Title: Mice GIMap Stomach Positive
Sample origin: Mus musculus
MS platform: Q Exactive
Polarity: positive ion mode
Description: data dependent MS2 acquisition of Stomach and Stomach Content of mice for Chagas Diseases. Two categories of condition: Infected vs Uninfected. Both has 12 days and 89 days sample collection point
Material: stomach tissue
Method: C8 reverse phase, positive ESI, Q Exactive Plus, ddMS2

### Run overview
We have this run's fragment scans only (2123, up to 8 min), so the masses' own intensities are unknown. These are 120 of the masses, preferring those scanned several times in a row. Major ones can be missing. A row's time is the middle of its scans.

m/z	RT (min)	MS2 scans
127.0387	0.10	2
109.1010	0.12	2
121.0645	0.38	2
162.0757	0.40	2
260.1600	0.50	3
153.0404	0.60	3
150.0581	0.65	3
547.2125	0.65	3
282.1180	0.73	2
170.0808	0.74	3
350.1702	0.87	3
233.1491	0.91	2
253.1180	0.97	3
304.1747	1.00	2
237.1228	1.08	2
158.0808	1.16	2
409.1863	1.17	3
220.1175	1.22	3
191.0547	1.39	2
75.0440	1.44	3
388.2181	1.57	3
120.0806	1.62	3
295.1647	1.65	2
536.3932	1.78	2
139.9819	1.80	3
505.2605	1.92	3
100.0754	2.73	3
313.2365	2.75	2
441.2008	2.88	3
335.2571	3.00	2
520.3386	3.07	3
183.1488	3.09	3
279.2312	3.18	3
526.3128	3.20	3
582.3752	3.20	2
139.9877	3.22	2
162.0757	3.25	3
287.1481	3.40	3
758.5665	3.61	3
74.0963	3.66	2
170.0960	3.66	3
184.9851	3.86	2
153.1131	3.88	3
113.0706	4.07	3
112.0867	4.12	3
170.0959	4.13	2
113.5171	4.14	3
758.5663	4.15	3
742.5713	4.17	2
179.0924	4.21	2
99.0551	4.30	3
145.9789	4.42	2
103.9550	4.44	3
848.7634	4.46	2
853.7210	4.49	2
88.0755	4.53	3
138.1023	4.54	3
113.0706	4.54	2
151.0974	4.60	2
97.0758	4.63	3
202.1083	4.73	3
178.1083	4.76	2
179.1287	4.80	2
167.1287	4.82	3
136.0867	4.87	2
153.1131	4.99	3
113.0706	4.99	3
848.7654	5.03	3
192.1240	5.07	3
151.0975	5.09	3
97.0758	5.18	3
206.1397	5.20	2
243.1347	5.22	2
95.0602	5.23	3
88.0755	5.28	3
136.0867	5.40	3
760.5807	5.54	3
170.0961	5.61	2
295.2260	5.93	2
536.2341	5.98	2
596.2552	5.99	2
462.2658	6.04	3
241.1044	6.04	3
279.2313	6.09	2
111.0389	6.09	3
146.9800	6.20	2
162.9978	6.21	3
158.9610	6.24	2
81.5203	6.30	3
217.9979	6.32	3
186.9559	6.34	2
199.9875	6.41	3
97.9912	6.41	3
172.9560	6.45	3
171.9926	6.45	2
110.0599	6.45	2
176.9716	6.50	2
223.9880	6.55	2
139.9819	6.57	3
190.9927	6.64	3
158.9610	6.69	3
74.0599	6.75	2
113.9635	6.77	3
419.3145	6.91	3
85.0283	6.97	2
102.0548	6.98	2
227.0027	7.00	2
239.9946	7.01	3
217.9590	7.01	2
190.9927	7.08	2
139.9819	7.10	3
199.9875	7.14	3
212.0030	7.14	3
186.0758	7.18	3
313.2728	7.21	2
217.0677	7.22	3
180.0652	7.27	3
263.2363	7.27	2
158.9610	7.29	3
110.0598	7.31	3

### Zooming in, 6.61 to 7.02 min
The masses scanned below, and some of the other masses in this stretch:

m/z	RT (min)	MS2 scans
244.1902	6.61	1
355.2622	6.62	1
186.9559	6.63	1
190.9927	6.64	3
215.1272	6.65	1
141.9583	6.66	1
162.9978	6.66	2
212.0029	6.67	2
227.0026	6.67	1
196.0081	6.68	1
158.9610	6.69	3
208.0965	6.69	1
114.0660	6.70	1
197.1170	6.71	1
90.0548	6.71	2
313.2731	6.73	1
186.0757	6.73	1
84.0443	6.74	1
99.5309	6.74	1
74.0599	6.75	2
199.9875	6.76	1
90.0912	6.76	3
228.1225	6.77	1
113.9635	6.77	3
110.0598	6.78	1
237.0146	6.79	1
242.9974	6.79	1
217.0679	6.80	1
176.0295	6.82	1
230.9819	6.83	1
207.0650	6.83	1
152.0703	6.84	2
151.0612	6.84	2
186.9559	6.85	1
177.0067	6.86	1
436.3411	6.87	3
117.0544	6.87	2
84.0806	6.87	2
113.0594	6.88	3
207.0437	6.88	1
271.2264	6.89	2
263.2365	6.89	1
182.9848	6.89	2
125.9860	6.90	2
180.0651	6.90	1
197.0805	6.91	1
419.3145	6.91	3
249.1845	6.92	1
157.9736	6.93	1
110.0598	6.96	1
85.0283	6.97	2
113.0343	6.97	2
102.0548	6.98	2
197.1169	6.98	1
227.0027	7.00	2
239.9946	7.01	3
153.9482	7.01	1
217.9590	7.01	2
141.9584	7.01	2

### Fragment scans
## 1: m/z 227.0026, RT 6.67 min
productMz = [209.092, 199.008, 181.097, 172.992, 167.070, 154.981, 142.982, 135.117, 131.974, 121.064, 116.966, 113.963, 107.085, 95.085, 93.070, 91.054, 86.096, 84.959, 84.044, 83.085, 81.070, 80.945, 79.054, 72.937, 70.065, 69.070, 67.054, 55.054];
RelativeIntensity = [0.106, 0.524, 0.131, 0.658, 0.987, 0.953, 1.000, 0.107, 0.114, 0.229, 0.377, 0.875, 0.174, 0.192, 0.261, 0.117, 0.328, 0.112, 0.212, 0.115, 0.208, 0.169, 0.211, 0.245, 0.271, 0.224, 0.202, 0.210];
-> Precursor loses CO to 199.008, C6H10O4 to 80.945. Small ions: 91.054 C7H7+. Formula: undetermined. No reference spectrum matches.

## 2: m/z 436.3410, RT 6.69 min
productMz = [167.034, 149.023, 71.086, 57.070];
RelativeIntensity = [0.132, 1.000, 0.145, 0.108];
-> C26H46NO4+; most likely C26H42O4 as [M+NH4]+. No structure assigned. Likely class: Benzene and substituted derivatives.
Ranked candidates for C26H42O4 [M+NH4]+:
  Dinonyl phthalate, CCCCCCCCCOC(=O)c1ccccc1C(=O)OCCCCCCCCC (0.11)
  Octyl decyl phthalate, CCCCCCCCCCOC(=O)c1ccccc1C(=O)OCCCCCCCC (0.05)
  1-O-heptyl 2-O-undecyl benzene-1,2-dicarboxylate, CCCCCCCCCCCOC(=O)c1ccccc1C(=O)OCCCCCCC (0.04)
  bis(2-ethylheptyl) benzene-1,2-dicarboxylate, CCCCCC(CC)COC(=O)c1ccccc1C(=O)OCC(CC)CCCCC (0.03)
  none of these (0.77)
Annotated peaks:
  57.070 = C4H9+
  71.086 = C5H11+
  149.023 = C8H5O3+
  167.034 = C8H7O4+

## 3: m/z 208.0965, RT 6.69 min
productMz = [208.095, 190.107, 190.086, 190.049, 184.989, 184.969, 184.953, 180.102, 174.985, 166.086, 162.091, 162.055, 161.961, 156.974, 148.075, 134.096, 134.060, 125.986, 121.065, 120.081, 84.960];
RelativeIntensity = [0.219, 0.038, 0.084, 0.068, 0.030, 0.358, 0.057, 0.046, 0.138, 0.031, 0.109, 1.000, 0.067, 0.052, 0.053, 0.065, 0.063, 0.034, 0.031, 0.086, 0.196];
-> C11H14NO3+; most likely C11H13NO3 as [M+H]+. No structure assigned.
Ranked candidates for C11H13NO3 [M+H]+:
  N-acetylphenylalanine, CC(=O)NC(Cc1ccccc1)C(=O)O (0.36)
  ethyl 2-acetamidobenzoate, CCOC(=O)c1ccccc1NC(C)=O (0.04)
  none of these (0.60)
Annotated peaks:
  120.081 = C8H10N+ (C3H4O3 lost)
  134.060 = C8H8NO+ (C3H6O2 lost)
  134.096 = C9H12N+ (C2H2O3 lost)
  148.075 = C9H10NO+ (C2H4O2 lost)
  162.055 = C9H8NO2+ (C2H6O lost)
  162.091 = C10H12NO+ (CH2O2 lost)
  180.102 = C10H14NO2+ (CO lost)
  190.086 = C11H12NO2+ (H2O lost)
  208.095 = C11H14NO3+ (precursor)

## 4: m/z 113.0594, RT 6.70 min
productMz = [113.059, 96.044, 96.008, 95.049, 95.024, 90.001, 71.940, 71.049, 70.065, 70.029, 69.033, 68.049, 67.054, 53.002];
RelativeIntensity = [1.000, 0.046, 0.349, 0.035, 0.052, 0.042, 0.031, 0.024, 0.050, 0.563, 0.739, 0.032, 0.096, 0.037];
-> The ion is C6H9O2+.

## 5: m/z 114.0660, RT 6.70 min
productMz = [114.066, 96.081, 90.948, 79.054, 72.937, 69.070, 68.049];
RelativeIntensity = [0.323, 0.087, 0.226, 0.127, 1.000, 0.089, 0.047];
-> Tentative composition C4H8N3O+.

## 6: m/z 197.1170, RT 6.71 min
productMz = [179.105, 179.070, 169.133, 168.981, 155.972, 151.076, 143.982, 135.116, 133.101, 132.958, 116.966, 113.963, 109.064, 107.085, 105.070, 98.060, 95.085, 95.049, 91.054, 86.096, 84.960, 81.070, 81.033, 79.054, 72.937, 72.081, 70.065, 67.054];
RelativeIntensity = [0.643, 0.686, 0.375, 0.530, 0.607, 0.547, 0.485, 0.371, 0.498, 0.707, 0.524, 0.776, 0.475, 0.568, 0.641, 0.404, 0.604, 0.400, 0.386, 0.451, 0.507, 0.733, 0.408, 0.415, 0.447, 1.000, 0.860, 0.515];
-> Precursor loses C2H6O to 151.076, CH2O2 + H2O to 133.101. Small ions: 135.116 C10H15+, 133.101 C10H13+, 109.064 C7H9O+, 107.085 C8H11+, 105.070 C8H9+, 95.085 C7H11+, 95.049 C6H7O+, 91.054 C7H7+, 86.096 C5H12N+, 81.070 C6H9+, 81.033 C5H5O+, 79.054 C6H7+, 72.081 C4H10N+, 67.054 C5H7+. Commonly read as 91.054 (benzyl or tropylium), 86.096 (leucine or isoleucine immonium), though other structures fit. Formula: undetermined. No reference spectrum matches.

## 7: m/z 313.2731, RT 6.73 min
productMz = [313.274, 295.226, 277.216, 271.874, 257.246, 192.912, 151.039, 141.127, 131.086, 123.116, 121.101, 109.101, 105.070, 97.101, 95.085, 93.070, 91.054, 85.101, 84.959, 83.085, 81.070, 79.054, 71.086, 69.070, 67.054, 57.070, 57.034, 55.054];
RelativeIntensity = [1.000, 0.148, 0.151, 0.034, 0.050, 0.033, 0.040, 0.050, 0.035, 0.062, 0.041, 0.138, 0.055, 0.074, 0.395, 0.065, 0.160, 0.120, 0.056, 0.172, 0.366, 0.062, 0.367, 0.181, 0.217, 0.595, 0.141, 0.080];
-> The ion is C19H37O3+. Likely class: Glycerolipids.
Annotated peaks:
  55.054 = C4H7+
  57.034 = C3H5O+
  57.070 = C4H9+
  67.054 = C5H7+
  69.070 = C5H9+
  71.086 = C5H11+
  79.054 = C6H7+
  81.070 = C6H9+
  83.085 = C6H11+
  85.101 = C6H13+
  91.054 = C7H7+
  93.070 = C7H9+
  95.085 = C7H11+
  97.101 = C7H13+
  105.070 = C8H9+
  109.101 = C8H13+
  121.101 = C9H13+
  123.116 = C9H15+
  131.086 = C10H11+
  141.127 = C9H17O+
  257.246 = C16H33O2+ (C3H4O lost)
  313.274 = C19H37O3+ (precursor)

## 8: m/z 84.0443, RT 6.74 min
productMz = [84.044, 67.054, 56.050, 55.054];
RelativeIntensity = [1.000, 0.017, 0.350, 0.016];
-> C4H6NO+; most likely C4H5NO as [M+H]+. No structure assigned.
Annotated peaks:
  56.050 = C3H6N+ (CO lost)
  84.044 = C4H6NO+ (precursor)

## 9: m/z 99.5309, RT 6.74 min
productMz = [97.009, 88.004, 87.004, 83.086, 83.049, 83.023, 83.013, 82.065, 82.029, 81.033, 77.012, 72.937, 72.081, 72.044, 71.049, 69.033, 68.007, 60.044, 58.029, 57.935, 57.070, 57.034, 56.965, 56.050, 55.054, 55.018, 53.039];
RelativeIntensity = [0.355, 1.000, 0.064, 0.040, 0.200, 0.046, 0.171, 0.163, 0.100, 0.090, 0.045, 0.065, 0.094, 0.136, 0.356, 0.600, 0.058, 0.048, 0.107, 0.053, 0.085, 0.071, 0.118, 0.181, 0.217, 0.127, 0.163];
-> Formula: undetermined. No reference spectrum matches.

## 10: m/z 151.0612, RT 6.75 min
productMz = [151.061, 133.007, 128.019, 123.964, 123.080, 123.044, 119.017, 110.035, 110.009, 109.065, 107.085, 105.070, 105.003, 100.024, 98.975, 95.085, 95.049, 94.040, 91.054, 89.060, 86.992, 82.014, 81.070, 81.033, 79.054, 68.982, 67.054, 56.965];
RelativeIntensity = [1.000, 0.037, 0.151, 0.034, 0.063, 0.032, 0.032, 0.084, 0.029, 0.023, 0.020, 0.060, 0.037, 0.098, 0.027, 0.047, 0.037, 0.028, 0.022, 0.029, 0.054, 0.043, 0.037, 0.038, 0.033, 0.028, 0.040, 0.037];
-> The ion is C6H7N4O+.

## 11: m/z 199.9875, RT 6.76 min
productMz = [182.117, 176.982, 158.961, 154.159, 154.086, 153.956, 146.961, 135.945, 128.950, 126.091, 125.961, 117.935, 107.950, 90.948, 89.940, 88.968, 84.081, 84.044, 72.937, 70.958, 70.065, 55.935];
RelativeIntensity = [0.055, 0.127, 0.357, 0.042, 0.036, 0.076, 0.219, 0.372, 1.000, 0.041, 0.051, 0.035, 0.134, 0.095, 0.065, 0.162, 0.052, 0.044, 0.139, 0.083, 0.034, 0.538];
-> Reads as inorganic or metal-containing ion.

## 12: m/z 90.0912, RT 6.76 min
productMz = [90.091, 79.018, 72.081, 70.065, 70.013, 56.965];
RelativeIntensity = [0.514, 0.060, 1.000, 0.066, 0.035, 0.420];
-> Tentatively Dimethylethanolamine, CN(C)CCO or a related isomer (C4H11NO, [M+H]+). Likely class: Organonitrogen compounds.
Ranked candidates for C4H11NO [M+H]+:
  Dimethylethanolamine, CN(C)CCO (0.49)
  none of these (0.51)
Annotated peaks:
  72.081 = C4H10N+ (H2O lost)
  90.091 = C4H12NO+ (precursor)

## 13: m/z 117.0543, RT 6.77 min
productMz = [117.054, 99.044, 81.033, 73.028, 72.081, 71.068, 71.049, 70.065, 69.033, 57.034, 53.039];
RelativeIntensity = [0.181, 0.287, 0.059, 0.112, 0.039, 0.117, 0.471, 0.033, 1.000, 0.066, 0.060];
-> Level 3: related to the [M+H-H2O]+ ion of Monomethyl glutaric acid, COC(=O)CCCC(=O)O, with -C (-12.0000 Da). That gives C5H9O3+. The scaffold is a hypothesis.
Annotated peaks:
  53.039 = C4H5+ (CH2O2 + H2O lost)
  57.034 = C3H5O+ (C2H4O2 lost)
  69.033 = C4H5O+ (CH4O2 lost)
  71.049 = C4H7O+ (CH2O2 lost)
  73.028 = C3H5O2+ (C2H4O lost)
  81.033 = C5H5O+ (2 H2O lost)
  99.044 = C5H7O2+ (H2O lost)
  117.054 = C5H9O3+ (precursor)

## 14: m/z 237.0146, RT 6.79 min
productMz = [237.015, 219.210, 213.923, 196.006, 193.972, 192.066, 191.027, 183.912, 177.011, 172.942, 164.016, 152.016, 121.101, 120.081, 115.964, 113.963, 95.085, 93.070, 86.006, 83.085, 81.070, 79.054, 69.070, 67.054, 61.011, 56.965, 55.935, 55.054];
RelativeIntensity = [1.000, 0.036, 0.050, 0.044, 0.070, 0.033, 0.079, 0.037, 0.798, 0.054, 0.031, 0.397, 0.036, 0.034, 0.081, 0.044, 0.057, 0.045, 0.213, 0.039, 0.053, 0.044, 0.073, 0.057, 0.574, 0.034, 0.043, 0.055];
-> [M+H]+ of C10H8N2OS2; best candidate, uncertain: 2-(4,5-dihydro-1,3-thiazol-2-yl)-1,3-benzothiazol-6-ol, Oc1ccc2nc(C3=NCCS3)sc2c1. Likely class: Benzothiazoles.
Ranked candidates for C10H8N2OS2 [M+H]+:
  2-(4,5-dihydro-1,3-thiazol-2-yl)-1,3-benzothiazol-6-ol, Oc1ccc2nc(C3=NCCS3)sc2c1 (0.52)
  2-(4,5-dihydro-1,3-thiazol-2-yl)-1,2-benzothiazol-3-one, O=c1c2ccccc2sn1C1=NCCS1 (0.04)
  2-(4,5-dihydro-1,3-thiazol-2-yl)-1,3-benzothiazol-4-ol, Oc1cccc2sc(C3=NCCS3)nc12 (0.04)
  none of these (0.40)
Annotated peaks:
  61.011 = C2H5S+
  79.054 = C6H7+
  86.006 = C3H4NS+
  152.016 = C7H6NOS+ (C3H3NS lost)
  177.011 = C8H5N2OS+ (C2H4S lost)
  191.027 = C9H7N2OS+ (CH2S lost)
  237.015 = C10H9N2OS2+ (precursor)

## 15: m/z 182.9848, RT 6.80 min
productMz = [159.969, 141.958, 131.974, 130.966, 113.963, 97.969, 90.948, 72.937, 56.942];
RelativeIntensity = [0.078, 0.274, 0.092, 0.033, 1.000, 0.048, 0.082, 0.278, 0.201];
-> Reads as inorganic or metal-containing ion.

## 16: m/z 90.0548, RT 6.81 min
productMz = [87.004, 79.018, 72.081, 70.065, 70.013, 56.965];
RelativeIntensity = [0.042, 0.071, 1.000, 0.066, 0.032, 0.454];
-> The ion is C3H8NO2+. Much of the strong signal is not assigned to this ion.

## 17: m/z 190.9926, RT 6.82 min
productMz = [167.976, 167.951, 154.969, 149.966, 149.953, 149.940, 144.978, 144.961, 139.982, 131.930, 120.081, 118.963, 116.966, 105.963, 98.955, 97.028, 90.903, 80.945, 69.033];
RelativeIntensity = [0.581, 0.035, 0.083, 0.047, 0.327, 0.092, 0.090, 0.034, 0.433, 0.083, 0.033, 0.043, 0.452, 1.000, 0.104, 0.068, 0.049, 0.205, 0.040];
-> Reads as inorganic or metal-containing ion.

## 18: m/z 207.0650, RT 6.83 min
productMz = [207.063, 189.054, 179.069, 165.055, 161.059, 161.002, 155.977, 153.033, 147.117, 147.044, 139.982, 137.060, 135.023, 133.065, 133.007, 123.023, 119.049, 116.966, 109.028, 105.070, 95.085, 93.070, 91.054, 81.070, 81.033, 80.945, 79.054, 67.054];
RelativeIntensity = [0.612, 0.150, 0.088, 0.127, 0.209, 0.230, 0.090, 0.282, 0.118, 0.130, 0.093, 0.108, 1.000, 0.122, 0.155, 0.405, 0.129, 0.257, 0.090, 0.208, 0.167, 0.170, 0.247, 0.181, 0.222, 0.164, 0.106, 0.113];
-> The ion is C11H11O4+.
Annotated peaks:
  67.054 = C5H7+
  79.054 = C6H7+
  81.033 = C5H5O+
  91.054 = C7H7+
  93.070 = C7H9+
  105.070 = C8H9+
  109.028 = C6H5O2+ (C5H6O2 lost)
  119.049 = C8H7O+ (C3H4O3 lost)
  133.065 = C9H9O+ (C2H2O3 lost)
  137.060 = C8H9O2+ (C3H2O2 lost)
  147.044 = C9H7O2+ (C2H4O2 lost)
  161.059 = C10H9O2+ (CH2O2 lost)
  165.055 = C9H9O3+ (C2H2O lost)
  179.069 = C10H11O3+ (CO lost)
  189.054 = C11H9O3+ (H2O lost)
  207.063 = C11H11O4+ (precursor)

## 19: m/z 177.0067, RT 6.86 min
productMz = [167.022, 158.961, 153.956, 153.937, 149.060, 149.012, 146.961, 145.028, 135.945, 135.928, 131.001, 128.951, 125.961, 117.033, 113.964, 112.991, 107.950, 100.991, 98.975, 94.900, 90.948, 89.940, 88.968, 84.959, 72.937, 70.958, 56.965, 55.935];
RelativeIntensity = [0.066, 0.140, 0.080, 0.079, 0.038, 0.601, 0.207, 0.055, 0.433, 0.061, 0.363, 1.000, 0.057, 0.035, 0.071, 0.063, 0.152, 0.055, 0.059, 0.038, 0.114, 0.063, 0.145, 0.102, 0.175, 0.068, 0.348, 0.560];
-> Reads as inorganic or metal-containing ion.

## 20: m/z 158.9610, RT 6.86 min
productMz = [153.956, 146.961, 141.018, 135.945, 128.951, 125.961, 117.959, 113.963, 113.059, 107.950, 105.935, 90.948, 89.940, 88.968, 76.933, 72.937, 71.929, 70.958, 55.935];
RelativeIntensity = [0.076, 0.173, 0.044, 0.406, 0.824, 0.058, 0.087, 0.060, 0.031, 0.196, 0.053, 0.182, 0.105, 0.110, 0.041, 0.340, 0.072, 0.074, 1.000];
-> Reads as inorganic or metal-containing ion.

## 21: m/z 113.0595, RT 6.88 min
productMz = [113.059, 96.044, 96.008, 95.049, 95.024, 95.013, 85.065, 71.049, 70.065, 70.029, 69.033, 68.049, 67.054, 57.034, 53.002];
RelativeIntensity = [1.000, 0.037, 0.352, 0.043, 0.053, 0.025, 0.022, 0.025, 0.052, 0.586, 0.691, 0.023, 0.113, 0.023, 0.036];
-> The ion is C6H9O2+.

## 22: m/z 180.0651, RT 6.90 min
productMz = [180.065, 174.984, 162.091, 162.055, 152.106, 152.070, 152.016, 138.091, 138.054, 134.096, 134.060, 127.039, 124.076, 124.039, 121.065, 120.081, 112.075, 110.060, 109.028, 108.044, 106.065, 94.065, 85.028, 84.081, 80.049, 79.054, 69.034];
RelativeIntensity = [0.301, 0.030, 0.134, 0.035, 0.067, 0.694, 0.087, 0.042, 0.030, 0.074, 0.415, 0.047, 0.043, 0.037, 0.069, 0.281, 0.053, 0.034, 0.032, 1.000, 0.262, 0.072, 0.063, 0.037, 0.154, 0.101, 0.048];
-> The ion is C9H10NO3+.
Ranked candidates:
  alapyridaine, CC(C(=O)[O-])[n+]1cc(O)ccc1CO as [M+H-H2O]+ (0.04)
  2-[2-formyl-5-(hydroxymethyl)pyrrol-1-yl]propanoic acid, CC(C(=O)O)n1c(C=O)ccc1CO as [M+H-H2O]+ (in silico) (0.04)
  CC1C(=O)OCc2ccc(C=O)n21 as [M+H]+ (0.03)
  none of these (0.89)
Annotated peaks:
  69.034 = C4H5O+
  79.054 = C6H7+
  80.049 = C5H6N+
  85.028 = C4H5O2+ (C5H5NO lost)
  94.065 = C6H8N+ (C3H2O3 lost)
  106.065 = C7H8N+ (C2H2O3 lost)
  108.044 = C6H6NO+ (C3H4O2 lost)
  121.065 = C8H9O+ (CHNO2 lost)
  124.076 = C7H10NO+ (C2O2 lost)
  127.039 = C6H7O3+ (C3H3N lost)
  134.060 = C8H8NO+ (CH2O2 lost)
  152.070 = C8H10NO2+ (CO lost)
  180.065 = C9H10NO3+ (precursor)

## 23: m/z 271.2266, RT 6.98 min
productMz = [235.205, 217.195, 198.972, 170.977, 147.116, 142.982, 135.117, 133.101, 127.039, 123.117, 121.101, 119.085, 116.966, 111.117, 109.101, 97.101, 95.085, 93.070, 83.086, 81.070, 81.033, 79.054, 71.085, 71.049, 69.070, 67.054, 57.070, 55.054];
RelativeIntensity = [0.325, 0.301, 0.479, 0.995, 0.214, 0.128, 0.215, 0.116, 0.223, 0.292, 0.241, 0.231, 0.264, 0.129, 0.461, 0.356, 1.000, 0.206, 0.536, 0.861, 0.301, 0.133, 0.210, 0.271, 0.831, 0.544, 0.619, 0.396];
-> The ion is C16H31O3+.
Annotated peaks:
  55.054 = C4H7+
  57.070 = C4H9+
  67.054 = C5H7+
  69.070 = C5H9+
  71.049 = C4H7O+
  71.085 = C5H11+
  79.054 = C6H7+
  81.033 = C5H5O+
  81.070 = C6H9+
  83.086 = C6H11+
  93.070 = C7H9+
  95.085 = C7H11+
  97.101 = C7H13+
  109.101 = C8H13+
  111.117 = C8H15+
  119.085 = C9H11+
  121.101 = C9H13+
  123.117 = C9H15+
  133.101 = C10H13+
  135.117 = C10H15+
  147.116 = C11H15+
  217.195 = C16H25+ (3 H2O lost)
  235.205 = C16H27O+ (2 H2O lost)

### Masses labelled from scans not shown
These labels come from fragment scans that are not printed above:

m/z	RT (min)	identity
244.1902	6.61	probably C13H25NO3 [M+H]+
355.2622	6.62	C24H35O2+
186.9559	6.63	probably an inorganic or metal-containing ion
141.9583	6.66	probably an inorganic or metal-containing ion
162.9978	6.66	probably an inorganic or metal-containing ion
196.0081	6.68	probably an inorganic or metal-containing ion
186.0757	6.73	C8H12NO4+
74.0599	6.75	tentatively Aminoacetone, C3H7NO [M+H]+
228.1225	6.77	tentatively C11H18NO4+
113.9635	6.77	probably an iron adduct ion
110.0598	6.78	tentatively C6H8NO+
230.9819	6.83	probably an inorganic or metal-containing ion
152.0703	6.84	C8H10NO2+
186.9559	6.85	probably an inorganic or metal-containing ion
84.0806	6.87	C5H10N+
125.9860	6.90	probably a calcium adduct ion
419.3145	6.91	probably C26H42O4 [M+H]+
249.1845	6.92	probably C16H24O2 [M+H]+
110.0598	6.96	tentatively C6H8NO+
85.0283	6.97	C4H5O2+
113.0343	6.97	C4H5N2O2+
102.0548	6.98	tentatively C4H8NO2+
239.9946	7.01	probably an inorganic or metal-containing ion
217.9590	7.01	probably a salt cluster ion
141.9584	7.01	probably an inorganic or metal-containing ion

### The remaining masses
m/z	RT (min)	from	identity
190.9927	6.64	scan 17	probably an inorganic or metal-containing ion
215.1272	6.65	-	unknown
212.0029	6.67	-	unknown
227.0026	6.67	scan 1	unknown
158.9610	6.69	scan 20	probably an inorganic or metal-containing ion
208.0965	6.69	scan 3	probably C11H13NO3 [M+H]+
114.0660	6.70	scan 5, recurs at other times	tentatively C4H8N3O+ (perhaps background, or a peak's tail)
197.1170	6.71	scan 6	unknown
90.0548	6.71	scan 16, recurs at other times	probably C3H8NO2+ (the spectrum may be mixed) (perhaps background, or a peak's tail)
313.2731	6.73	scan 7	C19H37O3+
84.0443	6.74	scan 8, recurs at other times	probably C4H5NO [M+H]+ (perhaps background, or a peak's tail)
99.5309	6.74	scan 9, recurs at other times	unknown (perhaps background, or a peak's tail)
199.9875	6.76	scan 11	probably an inorganic or metal-containing ion
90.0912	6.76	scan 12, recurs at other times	tentatively Dimethylethanolamine or an isomer, C4H11NO [M+H]+ (perhaps background, or a peak's tail)
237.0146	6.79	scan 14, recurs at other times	tentatively 2-(4,5-dihydro-1,3-thiazol-2-yl)-1,3-benzothiazol-6-ol, C10H8N2OS2 [M+H]+ (perhaps background, or a peak's tail)
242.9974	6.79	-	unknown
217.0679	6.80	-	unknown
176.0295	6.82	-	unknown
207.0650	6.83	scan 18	C11H11O4+
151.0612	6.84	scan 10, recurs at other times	probably C6H7N4O+ (perhaps background, or a peak's tail)
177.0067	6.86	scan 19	probably an inorganic or metal-containing ion
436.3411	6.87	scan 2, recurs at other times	probably C26H42O4 [M+NH4]+ (perhaps background, or a peak's tail)
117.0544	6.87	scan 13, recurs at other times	C5H9O3+ (perhaps background, or a peak's tail)
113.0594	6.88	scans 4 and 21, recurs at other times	probably C6H9O2+ (perhaps background, or a peak's tail)
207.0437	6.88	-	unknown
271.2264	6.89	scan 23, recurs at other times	C16H31O3+ (perhaps background, or a peak's tail)
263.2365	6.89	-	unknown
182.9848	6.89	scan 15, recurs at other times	probably an inorganic or metal-containing ion (perhaps background, or a peak's tail)
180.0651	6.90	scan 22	C9H10NO3+
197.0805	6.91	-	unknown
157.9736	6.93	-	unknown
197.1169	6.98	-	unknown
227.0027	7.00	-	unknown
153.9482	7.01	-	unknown